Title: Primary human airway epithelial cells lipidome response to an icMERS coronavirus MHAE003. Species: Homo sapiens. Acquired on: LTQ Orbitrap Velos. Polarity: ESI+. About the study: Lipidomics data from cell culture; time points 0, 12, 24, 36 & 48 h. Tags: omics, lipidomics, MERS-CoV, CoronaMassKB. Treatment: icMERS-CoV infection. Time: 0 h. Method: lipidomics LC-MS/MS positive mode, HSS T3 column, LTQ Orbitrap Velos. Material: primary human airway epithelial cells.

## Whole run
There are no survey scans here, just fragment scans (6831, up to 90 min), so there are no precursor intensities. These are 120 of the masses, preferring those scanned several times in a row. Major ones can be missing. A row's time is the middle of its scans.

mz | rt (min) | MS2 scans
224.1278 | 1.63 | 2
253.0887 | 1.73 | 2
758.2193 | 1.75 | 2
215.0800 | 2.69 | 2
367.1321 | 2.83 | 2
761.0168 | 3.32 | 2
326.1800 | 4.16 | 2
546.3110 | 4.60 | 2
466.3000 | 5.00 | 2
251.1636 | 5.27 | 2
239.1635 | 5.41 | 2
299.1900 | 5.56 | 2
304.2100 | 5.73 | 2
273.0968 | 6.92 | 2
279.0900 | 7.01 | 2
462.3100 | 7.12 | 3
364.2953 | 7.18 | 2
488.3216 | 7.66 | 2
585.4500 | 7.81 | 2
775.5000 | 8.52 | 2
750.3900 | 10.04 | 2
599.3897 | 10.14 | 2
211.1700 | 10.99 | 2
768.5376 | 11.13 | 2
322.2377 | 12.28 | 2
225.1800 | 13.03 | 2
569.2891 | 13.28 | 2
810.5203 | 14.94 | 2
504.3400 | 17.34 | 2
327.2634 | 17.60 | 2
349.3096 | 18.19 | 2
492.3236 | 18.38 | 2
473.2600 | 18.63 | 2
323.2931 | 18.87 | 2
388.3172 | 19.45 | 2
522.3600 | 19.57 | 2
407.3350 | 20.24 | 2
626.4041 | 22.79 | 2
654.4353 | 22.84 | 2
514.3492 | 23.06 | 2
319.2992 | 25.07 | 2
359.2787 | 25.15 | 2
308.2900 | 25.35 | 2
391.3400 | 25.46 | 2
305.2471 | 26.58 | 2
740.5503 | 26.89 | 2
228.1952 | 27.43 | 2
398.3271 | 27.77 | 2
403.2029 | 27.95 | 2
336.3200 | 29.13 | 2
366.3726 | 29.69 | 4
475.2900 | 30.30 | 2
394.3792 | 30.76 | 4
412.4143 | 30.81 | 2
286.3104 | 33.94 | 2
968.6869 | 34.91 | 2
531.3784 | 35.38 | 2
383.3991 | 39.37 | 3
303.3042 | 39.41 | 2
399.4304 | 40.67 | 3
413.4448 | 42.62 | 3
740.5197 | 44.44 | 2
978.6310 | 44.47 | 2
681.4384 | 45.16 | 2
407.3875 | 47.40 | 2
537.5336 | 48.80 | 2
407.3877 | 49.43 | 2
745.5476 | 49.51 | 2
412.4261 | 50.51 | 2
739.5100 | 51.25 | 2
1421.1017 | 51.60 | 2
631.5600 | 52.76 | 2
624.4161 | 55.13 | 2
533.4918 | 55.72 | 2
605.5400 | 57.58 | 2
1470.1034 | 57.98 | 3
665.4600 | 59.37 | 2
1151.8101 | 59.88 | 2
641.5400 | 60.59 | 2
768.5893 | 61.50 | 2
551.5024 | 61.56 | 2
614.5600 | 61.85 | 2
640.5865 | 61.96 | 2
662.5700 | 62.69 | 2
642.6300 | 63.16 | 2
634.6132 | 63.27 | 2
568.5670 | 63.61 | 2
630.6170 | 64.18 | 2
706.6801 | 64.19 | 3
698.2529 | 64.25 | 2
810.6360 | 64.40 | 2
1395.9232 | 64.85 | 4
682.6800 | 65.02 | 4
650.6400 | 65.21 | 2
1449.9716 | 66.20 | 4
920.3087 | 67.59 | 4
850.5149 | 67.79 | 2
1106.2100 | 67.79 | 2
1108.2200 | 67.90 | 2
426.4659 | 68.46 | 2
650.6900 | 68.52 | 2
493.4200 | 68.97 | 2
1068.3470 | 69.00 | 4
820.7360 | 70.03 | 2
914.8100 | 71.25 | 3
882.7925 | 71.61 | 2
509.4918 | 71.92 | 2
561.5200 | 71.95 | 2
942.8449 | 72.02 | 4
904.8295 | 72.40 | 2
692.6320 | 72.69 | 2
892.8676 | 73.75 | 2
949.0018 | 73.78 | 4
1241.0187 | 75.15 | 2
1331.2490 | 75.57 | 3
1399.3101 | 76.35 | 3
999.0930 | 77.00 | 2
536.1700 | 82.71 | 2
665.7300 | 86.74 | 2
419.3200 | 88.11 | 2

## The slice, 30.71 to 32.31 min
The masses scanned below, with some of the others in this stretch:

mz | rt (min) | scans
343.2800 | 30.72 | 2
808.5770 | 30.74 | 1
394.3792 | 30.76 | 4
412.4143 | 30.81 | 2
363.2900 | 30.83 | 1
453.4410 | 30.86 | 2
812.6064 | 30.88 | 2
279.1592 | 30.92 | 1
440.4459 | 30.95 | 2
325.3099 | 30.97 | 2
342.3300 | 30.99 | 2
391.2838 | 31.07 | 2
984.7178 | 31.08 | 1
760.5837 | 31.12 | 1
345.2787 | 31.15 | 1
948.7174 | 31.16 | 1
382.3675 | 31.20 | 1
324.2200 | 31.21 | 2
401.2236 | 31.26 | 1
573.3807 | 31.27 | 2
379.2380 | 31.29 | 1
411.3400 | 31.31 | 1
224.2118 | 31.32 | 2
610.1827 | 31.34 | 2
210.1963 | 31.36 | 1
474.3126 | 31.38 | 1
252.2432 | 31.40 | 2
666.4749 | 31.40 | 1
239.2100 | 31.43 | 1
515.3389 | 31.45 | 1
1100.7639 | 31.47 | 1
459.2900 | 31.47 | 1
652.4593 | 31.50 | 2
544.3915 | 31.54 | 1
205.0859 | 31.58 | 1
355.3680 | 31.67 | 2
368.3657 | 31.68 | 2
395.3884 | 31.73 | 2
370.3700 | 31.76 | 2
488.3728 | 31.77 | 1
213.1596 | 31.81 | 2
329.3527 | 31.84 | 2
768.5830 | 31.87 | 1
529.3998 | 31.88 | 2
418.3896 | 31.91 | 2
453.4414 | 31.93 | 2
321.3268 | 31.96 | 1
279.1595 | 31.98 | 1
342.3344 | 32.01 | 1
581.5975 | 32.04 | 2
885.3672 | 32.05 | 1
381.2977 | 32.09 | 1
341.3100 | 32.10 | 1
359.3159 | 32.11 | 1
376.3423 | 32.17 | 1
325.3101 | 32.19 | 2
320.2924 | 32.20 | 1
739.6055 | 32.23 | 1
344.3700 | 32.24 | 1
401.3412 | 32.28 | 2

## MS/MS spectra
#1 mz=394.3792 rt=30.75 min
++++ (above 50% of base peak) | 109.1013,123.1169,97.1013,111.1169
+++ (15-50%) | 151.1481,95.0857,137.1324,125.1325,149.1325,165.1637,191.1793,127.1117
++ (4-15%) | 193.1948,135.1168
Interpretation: Tentative formulas, best first: C24H48N3O+, score 0.16. By mass alone: 165.1637 C12H21+, 151.1481 C11H19+, 149.1325 C11H17+, 137.1324 C10H17+, 135.1168 C10H15+, 127.1117 C8H15O+, 125.1325 C9H17+, 123.1169 C9H15+, 111.1169 C8H15+, 109.1013 C8H13+, 97.1013 C7H13+, 95.0857 C7H11+.

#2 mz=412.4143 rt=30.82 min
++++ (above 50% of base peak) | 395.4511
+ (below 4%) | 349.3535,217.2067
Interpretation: Ion formula probably C26H54NO2+. Much of the strong signal is not assigned to this ion.

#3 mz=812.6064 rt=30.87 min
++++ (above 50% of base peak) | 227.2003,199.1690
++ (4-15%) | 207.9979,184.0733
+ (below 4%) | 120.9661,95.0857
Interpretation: [M+NH4]+ of C42H82O13; probably CCCCCCCCCCCC(=O)OCCOCCOCCOCCOCCOCCOCCOCCOCCOCCOC(=O)CCCCCCCCC or a near isomer. Estimated probability 0.76.
Fragment ions: 227.2003: C14H27O2+; 199.1690: C12H23O2+

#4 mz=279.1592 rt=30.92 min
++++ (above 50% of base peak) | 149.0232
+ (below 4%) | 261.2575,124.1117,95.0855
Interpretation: [M+H]+ of C16H22O4; a weak lead is Dibutyl phthalate, CCCCOC(=O)c1ccccc1C(=O)OCCCC or something close to it. Estimated probability 0.52. Likely class: Benzene and substituted derivatives.
Fragment ions: 149.0232: C8H5O3+

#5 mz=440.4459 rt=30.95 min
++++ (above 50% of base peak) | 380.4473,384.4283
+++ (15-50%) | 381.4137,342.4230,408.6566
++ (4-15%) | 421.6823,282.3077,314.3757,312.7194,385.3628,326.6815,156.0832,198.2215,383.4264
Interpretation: Ion formula probably C28H58NO2+. A better scan would help confirm this. Much of the strong signal is not assigned to this ion.

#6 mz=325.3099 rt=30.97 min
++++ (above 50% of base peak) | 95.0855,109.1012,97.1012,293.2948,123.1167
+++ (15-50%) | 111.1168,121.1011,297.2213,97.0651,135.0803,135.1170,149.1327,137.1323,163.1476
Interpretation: C21H41O2+; most likely C21H40O2 as [M+H]+. No structure assigned. Estimated probability 0.84.
Fragment ions: 163.1476: C12H19+; 149.1327: C11H17+; 137.1323: C10H17+; 135.1170: C10H15+; 123.1167: C9H15+; 121.1011: C9H13+; 111.1168: C8H15+; 109.1012: C8H13+; 97.1012: C7H13+; 97.0651: C6H9O+; 95.0855: C7H11+

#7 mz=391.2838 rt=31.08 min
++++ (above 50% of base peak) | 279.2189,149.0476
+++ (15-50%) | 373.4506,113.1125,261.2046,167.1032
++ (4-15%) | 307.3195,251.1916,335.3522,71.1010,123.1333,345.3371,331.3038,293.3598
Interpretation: Ion formula probably C24H39O4+. A better scan would help confirm this. Much of the strong signal is not assigned to this ion.

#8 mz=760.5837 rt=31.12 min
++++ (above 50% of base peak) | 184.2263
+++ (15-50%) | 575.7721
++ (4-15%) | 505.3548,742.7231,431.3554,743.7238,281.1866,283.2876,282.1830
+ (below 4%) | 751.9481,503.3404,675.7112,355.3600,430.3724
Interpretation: Ion formula C42H83NO8P+; adduct and structure open. Much of the strong signal is not assigned to this ion.

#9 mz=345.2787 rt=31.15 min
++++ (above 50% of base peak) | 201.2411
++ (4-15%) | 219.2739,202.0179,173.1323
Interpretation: Ion formula C23H37O2+; adduct and structure open. A better scan would help confirm this. Much of the strong signal is not assigned to this ion.

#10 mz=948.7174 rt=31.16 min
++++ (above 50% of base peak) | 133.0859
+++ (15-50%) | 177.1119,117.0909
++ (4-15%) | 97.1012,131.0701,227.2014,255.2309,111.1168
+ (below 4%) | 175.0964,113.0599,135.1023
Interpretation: [M+NH4]+ of C48H98O16; a weak lead is CCCCCCCCCCCCCCCCCCOCCOCCOCCOCCOCCOCCOCCOCCOCCOCCOCCOCCOCCOCCOCCO or something close to it. Estimated probability 0.61. Likely class: Organooxygen compounds.
Fragment ions: 255.2309: C16H31O2+; 227.2014: C14H27O2+; 177.1119: C8H17O4+; 133.0859: C6H13O3+; 131.0701: C6H11O3+; 117.0909: C6H13O2+; 111.1168: C8H15+; 97.1012: C7H13+

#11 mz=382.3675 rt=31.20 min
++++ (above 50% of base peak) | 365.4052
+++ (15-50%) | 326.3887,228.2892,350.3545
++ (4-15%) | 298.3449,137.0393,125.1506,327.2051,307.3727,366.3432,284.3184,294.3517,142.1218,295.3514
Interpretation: Ion formula probably C24H48NO2+. A better scan would help confirm this.

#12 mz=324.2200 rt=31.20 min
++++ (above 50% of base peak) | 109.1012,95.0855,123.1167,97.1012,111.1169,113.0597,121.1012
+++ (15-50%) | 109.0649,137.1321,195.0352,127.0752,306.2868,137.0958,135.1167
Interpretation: Tentative formulas, best first: C15H34NO4S+, score 0.10. By mass alone: 137.1321 C10H17+, 135.1167 C10H15+, 123.1167 C9H15+, 121.1012 C9H13+, 113.0597 C6H9O2+, 111.1169 C8H15+, 109.1012 C8H13+, 109.0649 C7H9O+, 97.1012 C7H13+, 95.0855 C7H11+.

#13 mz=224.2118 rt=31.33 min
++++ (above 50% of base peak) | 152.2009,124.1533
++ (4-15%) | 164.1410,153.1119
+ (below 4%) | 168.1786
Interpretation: Ion formula C13H26N3+; adduct and structure open. A better scan would help confirm this. Much of the strong signal is not assigned to this ion.

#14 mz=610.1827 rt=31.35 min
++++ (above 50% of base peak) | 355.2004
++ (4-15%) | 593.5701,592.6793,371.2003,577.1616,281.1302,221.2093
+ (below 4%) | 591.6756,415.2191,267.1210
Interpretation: Reads as siloxane background ion. A better scan would help confirm this. Estimated probability 0.93.

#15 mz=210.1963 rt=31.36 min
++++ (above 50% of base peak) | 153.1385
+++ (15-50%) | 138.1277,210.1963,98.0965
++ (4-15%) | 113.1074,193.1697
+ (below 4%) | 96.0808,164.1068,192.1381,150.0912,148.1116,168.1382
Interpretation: Ion formula C12H24N3+; adduct and structure open. Estimated probability 0.99.
Fragment ions: 210.1963: precursor; 193.1697: C12H21N2+ (NH3 lost); 153.1385: C9H17N2+ (C3H7N lost); 138.1277: C9H16N+ (C3H8N2 lost); 113.1074: C6H13N2+ (C6H11N lost); 98.0965: C6H12N+

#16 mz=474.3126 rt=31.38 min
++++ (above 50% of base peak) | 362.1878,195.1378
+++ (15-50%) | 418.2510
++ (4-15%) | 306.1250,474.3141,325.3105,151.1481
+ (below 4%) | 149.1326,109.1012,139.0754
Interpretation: Tentative formulas, best first: C28H45NO3P+, score 0.20. Mass differences fit C4H8 to 418.2510.

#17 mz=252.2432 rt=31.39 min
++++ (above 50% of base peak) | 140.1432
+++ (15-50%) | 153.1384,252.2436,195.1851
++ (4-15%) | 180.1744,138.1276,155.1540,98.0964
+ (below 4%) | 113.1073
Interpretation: C15H30N3+; most likely C15H29N3 as [M+H]+. No structure assigned. Estimated probability 0.98.
Fragment ions: 252.2436: precursor; 195.1851: C12H23N2+ (C3H7N lost); 180.1744: C12H22N+ (C3H8N2 lost); 155.1540: C9H19N2+ (C6H11N lost); 153.1384: C9H17N2+ (C6H13N lost); 140.1432: C9H18N+; 138.1276: C9H16N+; 98.0964: C6H12N+

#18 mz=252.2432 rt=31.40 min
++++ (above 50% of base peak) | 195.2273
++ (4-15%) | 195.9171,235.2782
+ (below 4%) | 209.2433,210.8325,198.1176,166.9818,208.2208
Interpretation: Ion formula C15H30N3+; adduct and structure open. A better scan would help confirm this. Much of the strong signal is not assigned to this ion.

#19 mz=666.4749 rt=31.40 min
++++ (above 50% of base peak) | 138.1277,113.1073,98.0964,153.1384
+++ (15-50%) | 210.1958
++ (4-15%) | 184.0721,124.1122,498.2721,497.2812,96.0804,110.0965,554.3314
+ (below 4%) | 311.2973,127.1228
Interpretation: By mass alone: 153.1384 C9H17N2+, 138.1277 C9H16N+, 124.1122 C8H14N+, 113.1073 C6H13N2+, 98.0964 C6H12N+, 96.0804 C6H10N+.

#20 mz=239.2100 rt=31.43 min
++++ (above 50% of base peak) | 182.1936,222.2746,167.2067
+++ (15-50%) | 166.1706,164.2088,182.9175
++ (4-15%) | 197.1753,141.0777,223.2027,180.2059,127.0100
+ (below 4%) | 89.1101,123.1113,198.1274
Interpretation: Ion formula probably C14H27N2O+. A better scan would help confirm this. Much of the strong signal is not assigned to this ion.

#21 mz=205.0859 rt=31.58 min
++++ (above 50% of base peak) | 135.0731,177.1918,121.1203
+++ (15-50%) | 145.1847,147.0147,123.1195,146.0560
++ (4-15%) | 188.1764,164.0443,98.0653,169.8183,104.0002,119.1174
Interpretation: Ion formula probably C12H13O3+. A better scan would help confirm this. Much of the strong signal is not assigned to this ion.

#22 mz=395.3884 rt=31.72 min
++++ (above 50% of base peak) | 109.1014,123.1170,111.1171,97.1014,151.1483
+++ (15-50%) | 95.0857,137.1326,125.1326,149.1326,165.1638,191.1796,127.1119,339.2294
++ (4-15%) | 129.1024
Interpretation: Formula C26H50O2 ([M+H]+), rings plus double bonds: 2. No structure assigned.
Fragment ions: 191.1796: C14H23+; 165.1638: C12H21+; 151.1483: C11H19+; 149.1326: C11H17+; 137.1326: C10H17+; 127.1119: C8H15O+; 125.1326: C9H17+; 123.1170: C9H15+; 111.1171: C8H15+; 109.1014: C8H13+; 97.1014: C7H13+; 95.0857: C7H11+

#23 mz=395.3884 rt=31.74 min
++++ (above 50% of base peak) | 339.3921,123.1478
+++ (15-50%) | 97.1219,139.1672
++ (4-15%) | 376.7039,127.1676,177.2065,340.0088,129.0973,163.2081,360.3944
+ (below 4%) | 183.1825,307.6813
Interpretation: Ion formula C26H51O2+; adduct and structure open. A better scan would help confirm this. Much of the strong signal is not assigned to this ion.

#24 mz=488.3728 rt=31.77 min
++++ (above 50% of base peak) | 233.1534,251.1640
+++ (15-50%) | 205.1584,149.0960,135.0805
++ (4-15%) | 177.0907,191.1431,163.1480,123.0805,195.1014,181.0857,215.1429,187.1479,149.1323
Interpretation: Ion formula C30H50NO4+; adduct and structure open. Estimated probability 0.99.
Fragment ions: 251.1640: C15H23O3+; 233.1534: C15H21O2+; 215.1429: C15H19O+; 205.1584: C14H21O+; 195.1014: C11H15O3+; 191.1431: C13H19O+; 187.1479: C14H19+; 181.0857: C10H13O3+; 177.0907: C11H13O2+; 163.1480: C12H19+; 149.1323: C11H17+; 149.0960: C10H13O+; 135.0805: C9H11O+; 123.0805: C8H11O+

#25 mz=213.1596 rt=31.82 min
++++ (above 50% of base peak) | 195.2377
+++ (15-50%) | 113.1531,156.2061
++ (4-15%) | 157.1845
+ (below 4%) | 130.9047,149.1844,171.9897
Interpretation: Ion formula C11H21N2O2+; adduct and structure open. A better scan would help confirm this. Much of the strong signal is not assigned to this ion.

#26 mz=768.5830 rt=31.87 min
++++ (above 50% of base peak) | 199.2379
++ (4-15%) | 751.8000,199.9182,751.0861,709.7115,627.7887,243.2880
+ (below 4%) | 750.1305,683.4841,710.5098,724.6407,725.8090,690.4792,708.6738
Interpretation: Ion formula probably C40H82NO12+. A better scan would help confirm this. Much of the strong signal is not assigned to this ion.

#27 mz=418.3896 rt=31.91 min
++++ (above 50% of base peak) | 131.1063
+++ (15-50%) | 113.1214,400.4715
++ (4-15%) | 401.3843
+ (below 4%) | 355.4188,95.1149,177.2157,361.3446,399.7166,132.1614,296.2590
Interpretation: Tentative formulas, best first: C24H52NO4+, score 0.18.

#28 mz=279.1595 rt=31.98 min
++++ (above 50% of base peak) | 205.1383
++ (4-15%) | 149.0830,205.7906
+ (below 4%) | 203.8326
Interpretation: Ion formula probably C16H23O4+. A better scan would help confirm this. Much of the strong signal is not assigned to this ion.

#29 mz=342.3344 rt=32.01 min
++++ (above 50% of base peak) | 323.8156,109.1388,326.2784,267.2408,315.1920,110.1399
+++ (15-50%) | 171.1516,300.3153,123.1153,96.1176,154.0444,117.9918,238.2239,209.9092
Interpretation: Ion formula probably C21H44NO2+. A better scan would help confirm this. Much of the strong signal is not assigned to this ion.

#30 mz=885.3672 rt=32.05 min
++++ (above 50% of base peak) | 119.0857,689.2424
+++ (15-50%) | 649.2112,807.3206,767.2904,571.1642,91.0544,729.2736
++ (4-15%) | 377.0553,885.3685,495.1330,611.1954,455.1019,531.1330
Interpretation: [M+H]+ of C53H58O8P2; best candidate, uncertain: CC(C)(c1ccccc1)c1ccc(OP2(=O)OCC3(CO2)COP(=O)(Oc2ccc(C(C)(C)c4ccccc4)cc2C(C)(C)c2ccccc2)OC3)c(C(C)(C)c2ccccc2)c1. Estimated probability 0.70.
Ranked candidates for C53H58O8P2 [M+H]+: 70% CC(C)(c1ccccc1)c1ccc(OP2(=O)OCC3(CO2)COP(=O)(Oc2ccc(C(C)(C)c4ccccc4)cc2C(C)(C)c2ccccc2)OC3)c(C(C)(C)c2ccccc2)c1; 30% other
Fragment ions: 885.3685: precursor; 807.3206: C47H53O8P2+ (C6H6 lost); 729.2736: C41H47O8P2+; 377.0553: C14H19O8P2+; 119.0857: C9H11+; 91.0544: C7H7+

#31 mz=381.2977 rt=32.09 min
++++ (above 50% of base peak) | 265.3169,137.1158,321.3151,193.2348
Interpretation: Ion formula probably C21H42NaO4+. A better scan would help confirm this.

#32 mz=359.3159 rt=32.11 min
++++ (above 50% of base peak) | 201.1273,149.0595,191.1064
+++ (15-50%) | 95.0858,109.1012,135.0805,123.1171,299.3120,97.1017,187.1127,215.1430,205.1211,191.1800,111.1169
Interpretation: Ion formula C21H43O4+; adduct and structure open.

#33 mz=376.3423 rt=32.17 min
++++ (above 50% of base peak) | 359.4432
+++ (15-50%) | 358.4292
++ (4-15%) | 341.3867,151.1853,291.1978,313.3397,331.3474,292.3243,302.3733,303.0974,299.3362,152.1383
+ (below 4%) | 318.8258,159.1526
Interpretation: Ion formula probably C21H46NO4+. Another ion of the same compound would help confirm this.

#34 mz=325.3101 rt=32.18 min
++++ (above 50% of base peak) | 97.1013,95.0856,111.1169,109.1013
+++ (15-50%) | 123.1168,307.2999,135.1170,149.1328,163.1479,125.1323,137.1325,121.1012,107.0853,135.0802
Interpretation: C21H41O2+; most likely C21H40O2 as [M+H]+. No structure assigned. Estimated probability 0.88.
Fragment ions: 307.2999: C21H39O+ (H2O lost); 163.1479: C12H19+; 149.1328: C11H17+; 137.1325: C10H17+; 135.1170: C10H15+; 125.1323: C9H17+; 123.1168: C9H15+; 121.1012: C9H13+; 111.1169: C8H15+; 109.1013: C8H13+; 107.0853: C8H11+; 97.1013: C7H13+; 95.0856: C7H11+

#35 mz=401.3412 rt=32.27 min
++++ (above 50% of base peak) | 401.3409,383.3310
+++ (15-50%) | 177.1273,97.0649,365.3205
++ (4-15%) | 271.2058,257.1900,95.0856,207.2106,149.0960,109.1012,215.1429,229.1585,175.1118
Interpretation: C27H44O2, [M+H]+: 7-alpha-hydroxy-4-cholesten-3-one or an isomer (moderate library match). CC(C)CCCC(C)C1CCC2C3C(O)CC4=CC(=O)CCC4(C)C3CCC12C Could also be 7alpha-Hydroxy-4-cholesten-3-one (CC(C)CCCC(C)C1CCC2C3C(O)C=C4CC(=O)CCC4(C)C3CCC12C). Class: Lipids and lipid-like molecules > Steroids and steroid derivatives.
Fragment ions: 401.3409: precursor; 383.3310: C27H43O+ (H2O lost); 365.3205: C27H41+ (2 H2O lost); 271.2058: C19H27O+; 257.1900: C18H25O+; 229.1585: C16H21O+; 207.2106: C15H27+; 177.1273: C12H17O+; 175.1118: C12H15O+; 149.0960: C10H13O+; 109.1012: C8H13+; 97.0649: C6H9O+; 95.0856: C7H11+

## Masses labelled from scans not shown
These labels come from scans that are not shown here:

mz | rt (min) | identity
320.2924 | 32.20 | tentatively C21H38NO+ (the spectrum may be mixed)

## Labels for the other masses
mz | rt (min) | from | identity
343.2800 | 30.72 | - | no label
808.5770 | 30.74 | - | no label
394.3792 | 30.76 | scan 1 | no label
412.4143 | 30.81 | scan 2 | tentatively C26H54NO2+ (the spectrum may be mixed)
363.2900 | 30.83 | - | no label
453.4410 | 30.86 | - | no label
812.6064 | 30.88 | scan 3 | likely CCCCCCCCCCCC(=O)OCCOCCOCCOCCOCCOCCOCCOCCOCCOCCOC(=O)CCCCCCCCC or an isomer, C42H82O13 [M+NH4]+, usually a lab contaminant
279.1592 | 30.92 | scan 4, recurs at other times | tentatively Dibutyl phthalate or an isomer, C16H22O4 [M+H]+, usually a lab contaminant (perhaps background, or a peak's tail)
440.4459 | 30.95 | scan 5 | tentatively C28H58NO2+ (the spectrum may be mixed)
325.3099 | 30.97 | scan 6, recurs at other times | probably C21H40O2 [M+H]+ (perhaps background, or a peak's tail)
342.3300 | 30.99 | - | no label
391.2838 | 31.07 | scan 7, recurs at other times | tentatively C24H39O4+ (the spectrum may be mixed) (perhaps background, or a peak's tail)
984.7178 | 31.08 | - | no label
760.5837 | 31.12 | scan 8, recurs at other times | probably C42H83NO8P+ (the spectrum may be mixed) (perhaps background, or a peak's tail)
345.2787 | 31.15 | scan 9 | probably C23H37O2+ (the spectrum may be mixed)
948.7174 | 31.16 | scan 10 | tentatively CCCCCCCCCCCCCCCCCCOCCOCCOCCOCCOCCOCCOCCOCCOCCOCCOCCOCCOCCOCCOCCO or an isomer, C48H98O16 [M+NH4]+, usually a lab contaminant
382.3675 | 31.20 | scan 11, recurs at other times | tentatively C24H48NO2+ (perhaps background, or a peak's tail)
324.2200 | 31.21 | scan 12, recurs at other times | no label (perhaps background, or a peak's tail)
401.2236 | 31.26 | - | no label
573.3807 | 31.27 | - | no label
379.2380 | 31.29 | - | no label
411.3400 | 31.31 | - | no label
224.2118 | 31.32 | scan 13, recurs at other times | probably C13H26N3+ (the spectrum may be mixed) (perhaps background, or a peak's tail)
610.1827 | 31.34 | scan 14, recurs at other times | probably a siloxane background ion (perhaps background, or a peak's tail)
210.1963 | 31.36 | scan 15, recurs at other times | C12H24N3+ (perhaps background, or a peak's tail)
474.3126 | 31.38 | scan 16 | no label
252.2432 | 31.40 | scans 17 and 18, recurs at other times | probably C15H29N3 [M+H]+ (perhaps background, or a peak's tail)
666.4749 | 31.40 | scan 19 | no label
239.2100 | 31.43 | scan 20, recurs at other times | tentatively C14H27N2O+ (the spectrum may be mixed) (perhaps background, or a peak's tail)
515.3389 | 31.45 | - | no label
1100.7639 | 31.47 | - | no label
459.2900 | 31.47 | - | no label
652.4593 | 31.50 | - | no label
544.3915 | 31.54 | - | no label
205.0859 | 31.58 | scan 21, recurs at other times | tentatively C12H13O3+ (the spectrum may be mixed) (perhaps background, or a peak's tail)
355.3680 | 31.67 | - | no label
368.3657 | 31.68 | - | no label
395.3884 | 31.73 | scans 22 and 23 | probably C26H50O2 [M+H]+
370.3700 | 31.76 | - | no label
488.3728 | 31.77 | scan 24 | C30H50NO4+
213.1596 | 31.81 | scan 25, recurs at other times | probably C11H21N2O2+ (the spectrum may be mixed) (perhaps background, or a peak's tail)
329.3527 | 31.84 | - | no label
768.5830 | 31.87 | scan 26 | tentatively C40H82NO12+ (the spectrum may be mixed)
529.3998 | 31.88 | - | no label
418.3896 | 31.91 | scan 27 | no label
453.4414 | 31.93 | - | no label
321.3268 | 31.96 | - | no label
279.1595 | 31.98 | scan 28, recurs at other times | tentatively C16H23O4+ (the spectrum may be mixed) (perhaps background, or a peak's tail)
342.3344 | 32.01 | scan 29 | tentatively C21H44NO2+ (the spectrum may be mixed)
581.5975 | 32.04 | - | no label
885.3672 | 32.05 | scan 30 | tentatively CC(C)(c1ccccc1)c1ccc(OP2(=O)OCC3(CO2)COP(=O)(Oc2ccc(C(C)(C)c4ccccc4)cc2C(C)(C)c2ccccc2)OC3)c(C(C)(C)c2ccccc2)c1, C53H58O8P2 [M+H]+, usually a lab contaminant
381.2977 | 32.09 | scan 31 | tentatively C21H42NaO4+
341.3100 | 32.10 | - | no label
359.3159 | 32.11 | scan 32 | probably C21H43O4+
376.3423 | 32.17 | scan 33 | tentatively C21H46NO4+
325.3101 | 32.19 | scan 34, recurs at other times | probably C21H40O2 [M+H]+ (perhaps background, or a peak's tail)
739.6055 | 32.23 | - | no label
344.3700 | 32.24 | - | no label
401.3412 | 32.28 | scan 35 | tentatively 7-alpha-hydroxy-4-cholesten-3-one or an isomer, C27H44O2 [M+H]+